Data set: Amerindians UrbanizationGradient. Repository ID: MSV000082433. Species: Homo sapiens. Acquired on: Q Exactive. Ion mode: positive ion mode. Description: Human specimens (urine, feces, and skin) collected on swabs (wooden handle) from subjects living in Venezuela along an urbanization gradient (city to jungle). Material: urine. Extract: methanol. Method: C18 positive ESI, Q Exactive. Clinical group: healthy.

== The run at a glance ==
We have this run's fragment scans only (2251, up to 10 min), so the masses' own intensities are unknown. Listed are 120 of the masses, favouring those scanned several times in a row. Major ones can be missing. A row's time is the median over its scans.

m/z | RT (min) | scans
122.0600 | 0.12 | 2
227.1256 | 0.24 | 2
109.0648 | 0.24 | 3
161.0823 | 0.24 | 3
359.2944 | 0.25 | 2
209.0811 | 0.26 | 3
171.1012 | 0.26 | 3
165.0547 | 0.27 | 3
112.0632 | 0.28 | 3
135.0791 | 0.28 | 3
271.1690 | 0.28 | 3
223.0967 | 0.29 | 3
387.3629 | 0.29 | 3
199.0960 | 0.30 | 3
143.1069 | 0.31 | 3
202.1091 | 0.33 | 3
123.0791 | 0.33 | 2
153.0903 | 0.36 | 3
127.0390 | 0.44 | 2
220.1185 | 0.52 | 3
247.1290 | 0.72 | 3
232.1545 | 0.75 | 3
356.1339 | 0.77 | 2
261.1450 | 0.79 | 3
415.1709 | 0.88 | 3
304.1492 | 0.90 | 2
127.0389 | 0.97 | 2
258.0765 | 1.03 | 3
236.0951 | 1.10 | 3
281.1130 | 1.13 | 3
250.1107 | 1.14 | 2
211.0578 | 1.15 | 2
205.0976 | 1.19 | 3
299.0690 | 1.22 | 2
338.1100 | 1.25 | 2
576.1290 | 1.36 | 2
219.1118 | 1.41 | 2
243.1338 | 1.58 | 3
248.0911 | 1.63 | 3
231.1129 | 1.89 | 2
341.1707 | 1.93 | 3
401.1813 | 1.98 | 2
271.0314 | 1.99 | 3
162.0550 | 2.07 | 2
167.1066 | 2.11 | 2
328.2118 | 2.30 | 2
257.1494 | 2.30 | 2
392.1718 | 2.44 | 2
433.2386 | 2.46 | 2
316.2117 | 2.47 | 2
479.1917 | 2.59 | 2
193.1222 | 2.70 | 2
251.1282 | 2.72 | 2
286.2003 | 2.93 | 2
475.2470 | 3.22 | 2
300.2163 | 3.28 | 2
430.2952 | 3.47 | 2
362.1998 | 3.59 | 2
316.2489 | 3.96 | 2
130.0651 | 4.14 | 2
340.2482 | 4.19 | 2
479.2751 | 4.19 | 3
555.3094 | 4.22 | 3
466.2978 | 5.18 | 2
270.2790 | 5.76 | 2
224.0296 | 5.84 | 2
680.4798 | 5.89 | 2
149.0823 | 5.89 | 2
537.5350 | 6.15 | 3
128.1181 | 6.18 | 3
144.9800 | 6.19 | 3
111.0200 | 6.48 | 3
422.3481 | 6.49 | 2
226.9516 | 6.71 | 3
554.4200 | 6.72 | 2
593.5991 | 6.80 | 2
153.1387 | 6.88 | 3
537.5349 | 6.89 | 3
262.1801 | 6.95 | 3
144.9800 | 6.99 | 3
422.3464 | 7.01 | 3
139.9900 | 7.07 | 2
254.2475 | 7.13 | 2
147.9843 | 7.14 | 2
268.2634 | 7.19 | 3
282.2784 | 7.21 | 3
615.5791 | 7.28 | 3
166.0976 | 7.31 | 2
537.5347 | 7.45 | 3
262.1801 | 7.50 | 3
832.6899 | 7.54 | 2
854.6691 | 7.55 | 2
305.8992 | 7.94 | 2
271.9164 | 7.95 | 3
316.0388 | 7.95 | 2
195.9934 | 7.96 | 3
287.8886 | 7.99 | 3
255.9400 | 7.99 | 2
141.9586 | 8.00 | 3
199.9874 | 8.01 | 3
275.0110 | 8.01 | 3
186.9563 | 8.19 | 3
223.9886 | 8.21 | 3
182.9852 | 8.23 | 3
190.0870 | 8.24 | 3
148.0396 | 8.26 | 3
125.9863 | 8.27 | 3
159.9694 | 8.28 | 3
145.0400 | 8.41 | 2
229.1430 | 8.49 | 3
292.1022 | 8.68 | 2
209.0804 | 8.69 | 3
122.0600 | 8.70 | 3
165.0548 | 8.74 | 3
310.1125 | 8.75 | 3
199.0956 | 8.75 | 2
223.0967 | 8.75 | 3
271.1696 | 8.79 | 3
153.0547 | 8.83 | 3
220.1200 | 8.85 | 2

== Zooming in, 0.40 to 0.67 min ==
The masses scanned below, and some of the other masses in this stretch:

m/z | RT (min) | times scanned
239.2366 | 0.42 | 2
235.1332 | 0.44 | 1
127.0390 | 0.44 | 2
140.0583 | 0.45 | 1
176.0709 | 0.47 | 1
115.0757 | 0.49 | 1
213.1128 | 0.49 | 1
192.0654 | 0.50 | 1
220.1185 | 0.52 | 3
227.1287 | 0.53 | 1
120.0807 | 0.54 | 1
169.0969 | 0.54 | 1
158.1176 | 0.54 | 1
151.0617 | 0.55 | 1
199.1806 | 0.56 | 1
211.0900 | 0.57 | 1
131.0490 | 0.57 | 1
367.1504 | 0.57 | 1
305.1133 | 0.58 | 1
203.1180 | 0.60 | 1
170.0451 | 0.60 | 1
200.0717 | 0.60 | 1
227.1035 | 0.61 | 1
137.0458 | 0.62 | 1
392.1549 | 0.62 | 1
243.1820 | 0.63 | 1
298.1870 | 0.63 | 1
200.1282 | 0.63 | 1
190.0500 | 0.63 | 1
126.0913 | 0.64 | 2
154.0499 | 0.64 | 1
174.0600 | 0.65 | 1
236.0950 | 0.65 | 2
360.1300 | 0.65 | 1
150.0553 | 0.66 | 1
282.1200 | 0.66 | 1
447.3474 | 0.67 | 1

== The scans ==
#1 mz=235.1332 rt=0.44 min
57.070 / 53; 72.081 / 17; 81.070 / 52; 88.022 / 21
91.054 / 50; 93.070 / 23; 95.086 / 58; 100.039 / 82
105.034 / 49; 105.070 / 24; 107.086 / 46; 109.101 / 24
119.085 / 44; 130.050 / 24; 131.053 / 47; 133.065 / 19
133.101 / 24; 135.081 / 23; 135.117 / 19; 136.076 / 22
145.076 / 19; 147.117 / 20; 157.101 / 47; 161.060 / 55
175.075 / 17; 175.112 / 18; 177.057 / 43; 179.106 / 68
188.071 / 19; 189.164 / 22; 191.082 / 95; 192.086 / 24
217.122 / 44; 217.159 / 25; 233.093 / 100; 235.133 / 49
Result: Best ion formula, uncertain: C14H19O3+.
Peak assignments: 57.070: C4H9+; 81.070: C6H9+; 91.054: C7H7+; 93.070: C7H9+; 95.086: C7H11+; 105.034: C7H5O+; 105.070: C8H9+; 107.086: C8H11+; 109.101: C8H13+; 119.085: C9H11+; 133.065: C9H9O+; 133.101: C10H13+; 135.081: C9H11O+; 135.117: C10H15+; 147.117: C11H15+; 157.101: C12H13+; 161.060: C10H9O2+; 175.075: C11H11O2+; 175.112: C12H15O+; 179.106: C11H15O2+; 217.122: C14H17O2+; 235.133: C14H19O3+ (precursor)

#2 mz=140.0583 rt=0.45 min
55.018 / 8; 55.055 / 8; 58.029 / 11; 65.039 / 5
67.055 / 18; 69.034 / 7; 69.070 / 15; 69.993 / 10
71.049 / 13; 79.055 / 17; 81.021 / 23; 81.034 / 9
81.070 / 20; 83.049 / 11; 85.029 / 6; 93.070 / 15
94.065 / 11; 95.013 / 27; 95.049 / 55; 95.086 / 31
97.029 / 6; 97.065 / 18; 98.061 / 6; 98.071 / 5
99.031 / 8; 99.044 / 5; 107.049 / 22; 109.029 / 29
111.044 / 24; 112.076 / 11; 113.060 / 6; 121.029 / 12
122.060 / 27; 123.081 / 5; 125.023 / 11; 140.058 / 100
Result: Small ions: 111.044 C6H7O2+, 109.029 C6H5O2+, 99.044 C5H7O2+, 98.061 C5H8NO+, 97.029 C5H5O2+, 95.049 C6H7O+, 95.013 C5H3O2+, 94.065 C6H8N+, 85.029 C4H5O2+, 83.049 C5H7O+, 81.034 C5H5O+, 79.055 C6H7+, 71.049 C4H7O+, 69.034 C4H5O+, 67.055 C5H7+, 65.039 C5H5+. No confident formula. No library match.

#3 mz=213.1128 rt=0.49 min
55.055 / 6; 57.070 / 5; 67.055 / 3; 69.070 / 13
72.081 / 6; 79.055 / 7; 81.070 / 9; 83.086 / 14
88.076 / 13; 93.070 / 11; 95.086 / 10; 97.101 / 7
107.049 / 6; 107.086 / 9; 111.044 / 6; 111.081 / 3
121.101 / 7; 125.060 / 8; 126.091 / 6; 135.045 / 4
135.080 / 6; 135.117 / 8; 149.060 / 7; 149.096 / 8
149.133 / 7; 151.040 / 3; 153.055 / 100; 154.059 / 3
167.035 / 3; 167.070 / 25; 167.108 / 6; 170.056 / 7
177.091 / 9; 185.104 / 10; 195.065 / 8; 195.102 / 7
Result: Likely formula C11H16O4 ([M+H]+, ion C11H17O4+).
Peak assignments: 55.055: C4H7+; 57.070: C4H9+; 69.070: C5H9+; 79.055: C6H7+; 81.070: C6H9+; 83.086: C6H11+; 93.070: C7H9+; 95.086: C7H11+; 97.101: C7H13+; 107.049: C7H7O+; 107.086: C8H11+; 111.044: C6H7O2+; 121.101: C9H13+; 125.060: C7H9O2+; 135.080: C9H11O+; 135.117: C10H15+; 149.060: C9H9O2+; 149.096: C10H13O+; 153.055: C8H9O3+; 167.070: C9H11O3+; 167.108: C10H15O2+; 177.091: C11H13O2+; 195.102: C11H15O3+

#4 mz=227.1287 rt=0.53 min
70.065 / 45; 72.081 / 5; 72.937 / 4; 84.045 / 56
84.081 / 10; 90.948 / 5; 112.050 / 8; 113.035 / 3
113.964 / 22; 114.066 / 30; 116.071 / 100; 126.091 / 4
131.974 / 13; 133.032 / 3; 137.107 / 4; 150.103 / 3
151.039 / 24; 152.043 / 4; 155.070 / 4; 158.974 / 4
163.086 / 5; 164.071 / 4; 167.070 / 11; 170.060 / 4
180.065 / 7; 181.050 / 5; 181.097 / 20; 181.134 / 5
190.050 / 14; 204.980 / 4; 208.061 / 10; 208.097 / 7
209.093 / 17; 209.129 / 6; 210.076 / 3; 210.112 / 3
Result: Small ions: 84.081 C5H10N+, 72.081 C4H10N+, 70.065 C4H8N+. Commonly read as 70.065 (proline immonium), though other structures fit. No confident formula. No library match.

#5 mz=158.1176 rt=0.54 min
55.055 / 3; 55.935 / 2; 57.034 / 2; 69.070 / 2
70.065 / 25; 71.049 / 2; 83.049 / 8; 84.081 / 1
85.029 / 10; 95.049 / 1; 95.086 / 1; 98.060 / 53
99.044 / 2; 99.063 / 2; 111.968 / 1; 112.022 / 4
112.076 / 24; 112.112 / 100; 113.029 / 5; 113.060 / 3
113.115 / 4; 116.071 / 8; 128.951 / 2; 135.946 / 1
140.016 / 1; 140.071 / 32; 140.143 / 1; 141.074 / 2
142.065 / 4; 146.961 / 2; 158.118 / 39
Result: Likely formula C8H15NO2 ([M+H]+, ion C8H16NO2+). A better scan would help confirm this.
Peak assignments: 70.065: C4H8N+; 83.049: C5H7O+; 85.029: C4H5O2+; 98.060: C5H8NO+; 112.076: C6H10NO+; 112.112: C7H14N+; 116.071: C5H10NO2+; 158.118: C8H16NO2+ (precursor)

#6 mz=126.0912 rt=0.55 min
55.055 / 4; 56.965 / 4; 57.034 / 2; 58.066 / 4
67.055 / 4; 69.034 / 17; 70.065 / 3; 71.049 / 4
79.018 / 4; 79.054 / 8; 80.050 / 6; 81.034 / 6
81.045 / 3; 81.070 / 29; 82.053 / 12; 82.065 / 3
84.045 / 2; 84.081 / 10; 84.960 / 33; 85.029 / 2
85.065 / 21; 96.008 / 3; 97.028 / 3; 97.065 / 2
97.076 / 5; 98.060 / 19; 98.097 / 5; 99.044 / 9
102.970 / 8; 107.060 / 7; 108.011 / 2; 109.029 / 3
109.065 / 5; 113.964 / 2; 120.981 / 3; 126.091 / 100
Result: Ion formula C7H12NO+; adduct and structure open. Possibly formed in the source.
Peak assignments: 55.055: C4H7+; 57.034: C3H5O+; 58.066: C3H8N+; 67.055: C5H7+; 69.034: C4H5O+; 70.065: C4H8N+; 71.049: C4H7O+; 79.054: C6H7+; 80.050: C5H6N+; 81.034: C5H5O+; 81.070: C6H9+; 82.065: C5H8N+; 84.045: C4H6NO+; 84.081: C5H10N+; 85.065: C5H9O+; 97.065: C6H9O+; 98.060: C5H8NO+; 98.097: C6H12N+; 109.065: C7H9O+; 126.091: C7H12NO+ (precursor)

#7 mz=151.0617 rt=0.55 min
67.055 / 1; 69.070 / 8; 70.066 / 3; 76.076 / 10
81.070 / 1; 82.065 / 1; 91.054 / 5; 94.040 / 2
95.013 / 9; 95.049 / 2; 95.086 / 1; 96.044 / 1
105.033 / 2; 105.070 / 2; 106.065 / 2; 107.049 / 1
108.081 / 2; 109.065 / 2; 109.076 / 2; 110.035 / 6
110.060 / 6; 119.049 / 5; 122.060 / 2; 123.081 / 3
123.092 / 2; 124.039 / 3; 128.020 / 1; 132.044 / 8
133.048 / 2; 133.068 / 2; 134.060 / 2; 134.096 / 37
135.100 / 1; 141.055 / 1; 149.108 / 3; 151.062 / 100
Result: Best ion formula, uncertain: C6H7N4O+.

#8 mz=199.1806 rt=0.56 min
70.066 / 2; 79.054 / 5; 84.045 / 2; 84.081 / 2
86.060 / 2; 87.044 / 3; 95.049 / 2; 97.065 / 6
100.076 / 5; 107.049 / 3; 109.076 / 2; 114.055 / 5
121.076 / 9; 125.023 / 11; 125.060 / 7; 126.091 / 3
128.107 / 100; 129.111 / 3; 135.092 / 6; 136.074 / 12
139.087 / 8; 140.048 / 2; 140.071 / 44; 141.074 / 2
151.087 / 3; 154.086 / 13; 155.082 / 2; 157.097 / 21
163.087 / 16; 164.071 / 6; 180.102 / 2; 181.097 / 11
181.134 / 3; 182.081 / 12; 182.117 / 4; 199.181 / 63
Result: Best ion formula, uncertain: C11H23N2O+.

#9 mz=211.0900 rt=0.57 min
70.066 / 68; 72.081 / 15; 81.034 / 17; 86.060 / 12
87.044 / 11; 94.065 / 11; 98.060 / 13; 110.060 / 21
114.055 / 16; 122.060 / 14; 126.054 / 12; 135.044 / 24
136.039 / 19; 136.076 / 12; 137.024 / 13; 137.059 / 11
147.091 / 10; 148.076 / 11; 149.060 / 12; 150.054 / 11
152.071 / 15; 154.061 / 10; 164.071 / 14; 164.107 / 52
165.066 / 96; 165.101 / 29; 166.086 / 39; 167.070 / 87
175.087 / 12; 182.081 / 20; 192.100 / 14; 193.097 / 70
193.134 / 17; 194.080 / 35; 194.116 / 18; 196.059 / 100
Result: Small ions: 164.107 C10H14NO+, 147.091 C9H11N2+, 136.076 C8H10NO+, 122.060 C7H8NO+, 110.060 C6H8NO+, 98.060 C5H8NO+, 94.065 C6H8N+, 86.060 C4H8NO+, 81.034 C5H5O+, 72.081 C4H10N+, 70.066 C4H8N+. Commonly read as 70.066 (proline immonium), though other structures fit. No confident formula. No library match.

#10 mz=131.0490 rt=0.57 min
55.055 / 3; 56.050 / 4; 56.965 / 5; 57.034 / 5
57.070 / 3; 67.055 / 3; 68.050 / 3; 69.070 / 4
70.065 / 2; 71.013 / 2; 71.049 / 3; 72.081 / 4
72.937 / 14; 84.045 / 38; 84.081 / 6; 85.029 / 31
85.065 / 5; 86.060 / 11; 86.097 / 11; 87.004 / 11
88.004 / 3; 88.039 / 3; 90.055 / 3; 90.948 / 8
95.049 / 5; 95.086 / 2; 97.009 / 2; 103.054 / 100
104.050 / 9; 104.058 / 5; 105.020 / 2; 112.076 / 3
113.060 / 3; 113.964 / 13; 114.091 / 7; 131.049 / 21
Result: Neutral losses: CO to 103.054. Small ions: 103.054 C8H7+, 84.081 C5H10N+. No confident formula. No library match.

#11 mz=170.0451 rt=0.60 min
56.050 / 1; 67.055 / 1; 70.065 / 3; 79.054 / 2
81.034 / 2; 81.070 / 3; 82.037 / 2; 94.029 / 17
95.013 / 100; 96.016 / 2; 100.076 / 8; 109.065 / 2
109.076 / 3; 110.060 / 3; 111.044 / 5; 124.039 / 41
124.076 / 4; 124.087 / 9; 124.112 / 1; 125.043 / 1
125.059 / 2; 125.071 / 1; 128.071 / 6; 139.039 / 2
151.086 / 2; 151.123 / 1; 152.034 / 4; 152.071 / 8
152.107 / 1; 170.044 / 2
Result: Likely N-(2-furoyl)glycine, O=C(O)CNC(=O)c1ccco1 (C7H7NO4, [M+H]+). Likely class: Carboxylic acids and derivatives.
Peak assignments: 94.029: C5H4NO+; 95.013: C5H3O2+; 111.044: C6H7O2+; 124.039: C6H6NO2+; 170.044: C7H8NO4+ (precursor)
Chance of each structure for C7H7NO4 [M+H]+: N-(2-furoyl)glycine, O=C(O)CNC(=O)c1ccco1: 79%; not listed: 21%

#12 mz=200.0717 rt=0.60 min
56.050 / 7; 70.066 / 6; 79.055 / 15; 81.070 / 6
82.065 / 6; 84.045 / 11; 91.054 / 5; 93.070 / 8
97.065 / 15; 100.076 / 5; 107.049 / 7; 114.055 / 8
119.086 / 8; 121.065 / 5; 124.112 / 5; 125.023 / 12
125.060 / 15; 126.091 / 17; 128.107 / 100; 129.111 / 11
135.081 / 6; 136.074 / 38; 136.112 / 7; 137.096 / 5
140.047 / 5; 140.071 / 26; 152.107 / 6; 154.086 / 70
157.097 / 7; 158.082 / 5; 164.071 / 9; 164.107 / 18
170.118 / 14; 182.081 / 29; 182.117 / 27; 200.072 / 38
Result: Ion formula C7H15NNaO2S+; adduct and structure open. This ion alone may not settle the call.

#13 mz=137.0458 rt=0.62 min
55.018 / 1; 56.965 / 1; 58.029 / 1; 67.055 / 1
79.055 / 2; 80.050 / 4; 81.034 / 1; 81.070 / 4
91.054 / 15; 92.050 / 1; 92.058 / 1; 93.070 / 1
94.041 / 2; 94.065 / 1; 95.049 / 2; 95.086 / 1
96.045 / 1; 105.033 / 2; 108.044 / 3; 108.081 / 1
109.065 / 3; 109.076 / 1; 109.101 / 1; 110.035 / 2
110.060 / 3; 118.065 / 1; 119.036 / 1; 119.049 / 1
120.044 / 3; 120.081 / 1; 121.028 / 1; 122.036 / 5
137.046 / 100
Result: Likely formula C5H4N4O ([M+H]+, ion C5H5N4O+).

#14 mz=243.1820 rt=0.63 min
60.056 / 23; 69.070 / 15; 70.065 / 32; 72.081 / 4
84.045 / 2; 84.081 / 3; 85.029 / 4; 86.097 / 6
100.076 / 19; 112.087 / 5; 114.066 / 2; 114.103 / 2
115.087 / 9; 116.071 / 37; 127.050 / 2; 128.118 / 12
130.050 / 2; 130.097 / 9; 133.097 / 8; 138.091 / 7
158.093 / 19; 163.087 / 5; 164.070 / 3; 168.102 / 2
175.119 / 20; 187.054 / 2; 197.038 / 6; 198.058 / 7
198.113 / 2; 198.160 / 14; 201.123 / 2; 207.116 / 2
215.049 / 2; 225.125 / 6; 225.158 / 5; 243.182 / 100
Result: [M+H]+ of C11H22N4O2; best candidate, uncertain: CC(C)=CCN=C(N)NCCCC(N)C(=O)O. Likely class: Carboxylic acids and derivatives.
Peak assignments: 69.070: C5H9+; 70.065: C4H8N+; 72.081: C4H10N+; 84.045: C4H6NO+; 84.081: C5H10N+; 85.029: C4H5O2+; 86.097: C5H12N+; 100.076: C5H10NO+; 112.087: C5H10N3+; 114.066: C4H8N3O+; 114.103: C5H12N3+; 115.087: C5H11N2O+; 116.071: C5H10NO2+; 127.050: C5H7N2O2+; 128.118: C6H14N3+; 130.097: C5H12N3O+; 133.097: C5H13N2O2+; 138.091: C8H12NO+; 158.093: C6H12N3O2+; 168.102: C9H14NO2+; 175.119: C6H15N4O2+; 198.160: C10H20N3O+; 243.182: C11H23N4O2+ (precursor)
Chance of each structure for C11H22N4O2 [M+H]+: CC(C)=CCN=C(N)NCCCC(N)C(=O)O: 64%; not listed: 36%

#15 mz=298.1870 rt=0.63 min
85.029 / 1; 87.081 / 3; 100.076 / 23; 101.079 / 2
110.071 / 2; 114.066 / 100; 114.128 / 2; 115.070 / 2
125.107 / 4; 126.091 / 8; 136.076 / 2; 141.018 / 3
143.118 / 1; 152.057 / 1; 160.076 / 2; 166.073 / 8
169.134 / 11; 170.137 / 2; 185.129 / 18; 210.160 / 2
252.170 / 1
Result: Small ions: 169.134 C9H17N2O+, 114.066 C4H8N3O+. Ranked ion formulas (unconfirmed): C13H24N5O3+ 0.30. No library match.

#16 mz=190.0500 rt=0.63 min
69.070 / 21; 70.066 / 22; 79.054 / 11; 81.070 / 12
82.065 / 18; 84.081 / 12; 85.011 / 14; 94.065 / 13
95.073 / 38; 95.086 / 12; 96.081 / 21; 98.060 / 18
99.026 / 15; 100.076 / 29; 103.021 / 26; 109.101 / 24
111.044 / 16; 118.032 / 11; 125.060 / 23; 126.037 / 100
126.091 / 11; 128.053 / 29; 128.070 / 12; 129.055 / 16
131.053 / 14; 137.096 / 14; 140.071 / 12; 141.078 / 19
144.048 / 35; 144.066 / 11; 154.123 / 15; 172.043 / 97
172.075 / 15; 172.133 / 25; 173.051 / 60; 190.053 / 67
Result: Small ions: 140.071 C7H10NO2+, 125.060 C7H9O2+, 111.044 C6H7O2+, 79.054 C6H7+. No confident formula. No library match.

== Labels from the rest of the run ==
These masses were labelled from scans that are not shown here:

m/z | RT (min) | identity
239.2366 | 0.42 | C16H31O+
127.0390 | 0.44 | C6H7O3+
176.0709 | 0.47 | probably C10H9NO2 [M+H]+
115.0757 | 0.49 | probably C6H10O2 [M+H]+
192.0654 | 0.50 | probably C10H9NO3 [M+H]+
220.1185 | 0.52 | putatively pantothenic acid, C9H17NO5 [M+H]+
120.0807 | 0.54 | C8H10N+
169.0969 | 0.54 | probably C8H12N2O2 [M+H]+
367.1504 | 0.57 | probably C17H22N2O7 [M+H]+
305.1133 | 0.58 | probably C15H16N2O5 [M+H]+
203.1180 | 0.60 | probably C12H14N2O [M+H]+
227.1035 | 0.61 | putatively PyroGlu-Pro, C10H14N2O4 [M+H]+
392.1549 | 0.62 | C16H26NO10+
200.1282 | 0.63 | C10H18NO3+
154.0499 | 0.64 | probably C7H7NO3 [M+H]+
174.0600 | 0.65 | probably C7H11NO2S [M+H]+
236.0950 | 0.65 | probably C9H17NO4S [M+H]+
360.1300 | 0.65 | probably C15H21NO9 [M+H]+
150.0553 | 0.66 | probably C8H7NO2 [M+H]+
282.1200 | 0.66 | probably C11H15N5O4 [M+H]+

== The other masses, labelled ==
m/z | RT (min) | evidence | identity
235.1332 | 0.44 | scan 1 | tentatively C14H19O3+
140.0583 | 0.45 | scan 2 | unassigned
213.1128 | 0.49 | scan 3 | probably C11H16O4 [M+H]+
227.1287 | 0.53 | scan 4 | unassigned
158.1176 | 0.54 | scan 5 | probably C8H15NO2 [M+H]+
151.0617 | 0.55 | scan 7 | tentatively C6H7N4O+
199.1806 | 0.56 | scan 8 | tentatively C11H23N2O+
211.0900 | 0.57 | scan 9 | unassigned
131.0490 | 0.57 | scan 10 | unassigned
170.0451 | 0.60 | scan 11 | likely N-(2-furoyl)glycine, C7H7NO4 [M+H]+
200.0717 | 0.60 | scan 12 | probably C7H15NNaO2S+
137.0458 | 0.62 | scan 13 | probably C5H4N4O [M+H]+
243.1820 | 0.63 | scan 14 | tentatively CC(C)=CCN=C(N)NCCCC(N)C(=O)O, C11H22N4O2 [M+H]+
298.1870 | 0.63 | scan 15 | unassigned
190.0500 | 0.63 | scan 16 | unassigned
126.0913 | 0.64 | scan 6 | C7H12NO+
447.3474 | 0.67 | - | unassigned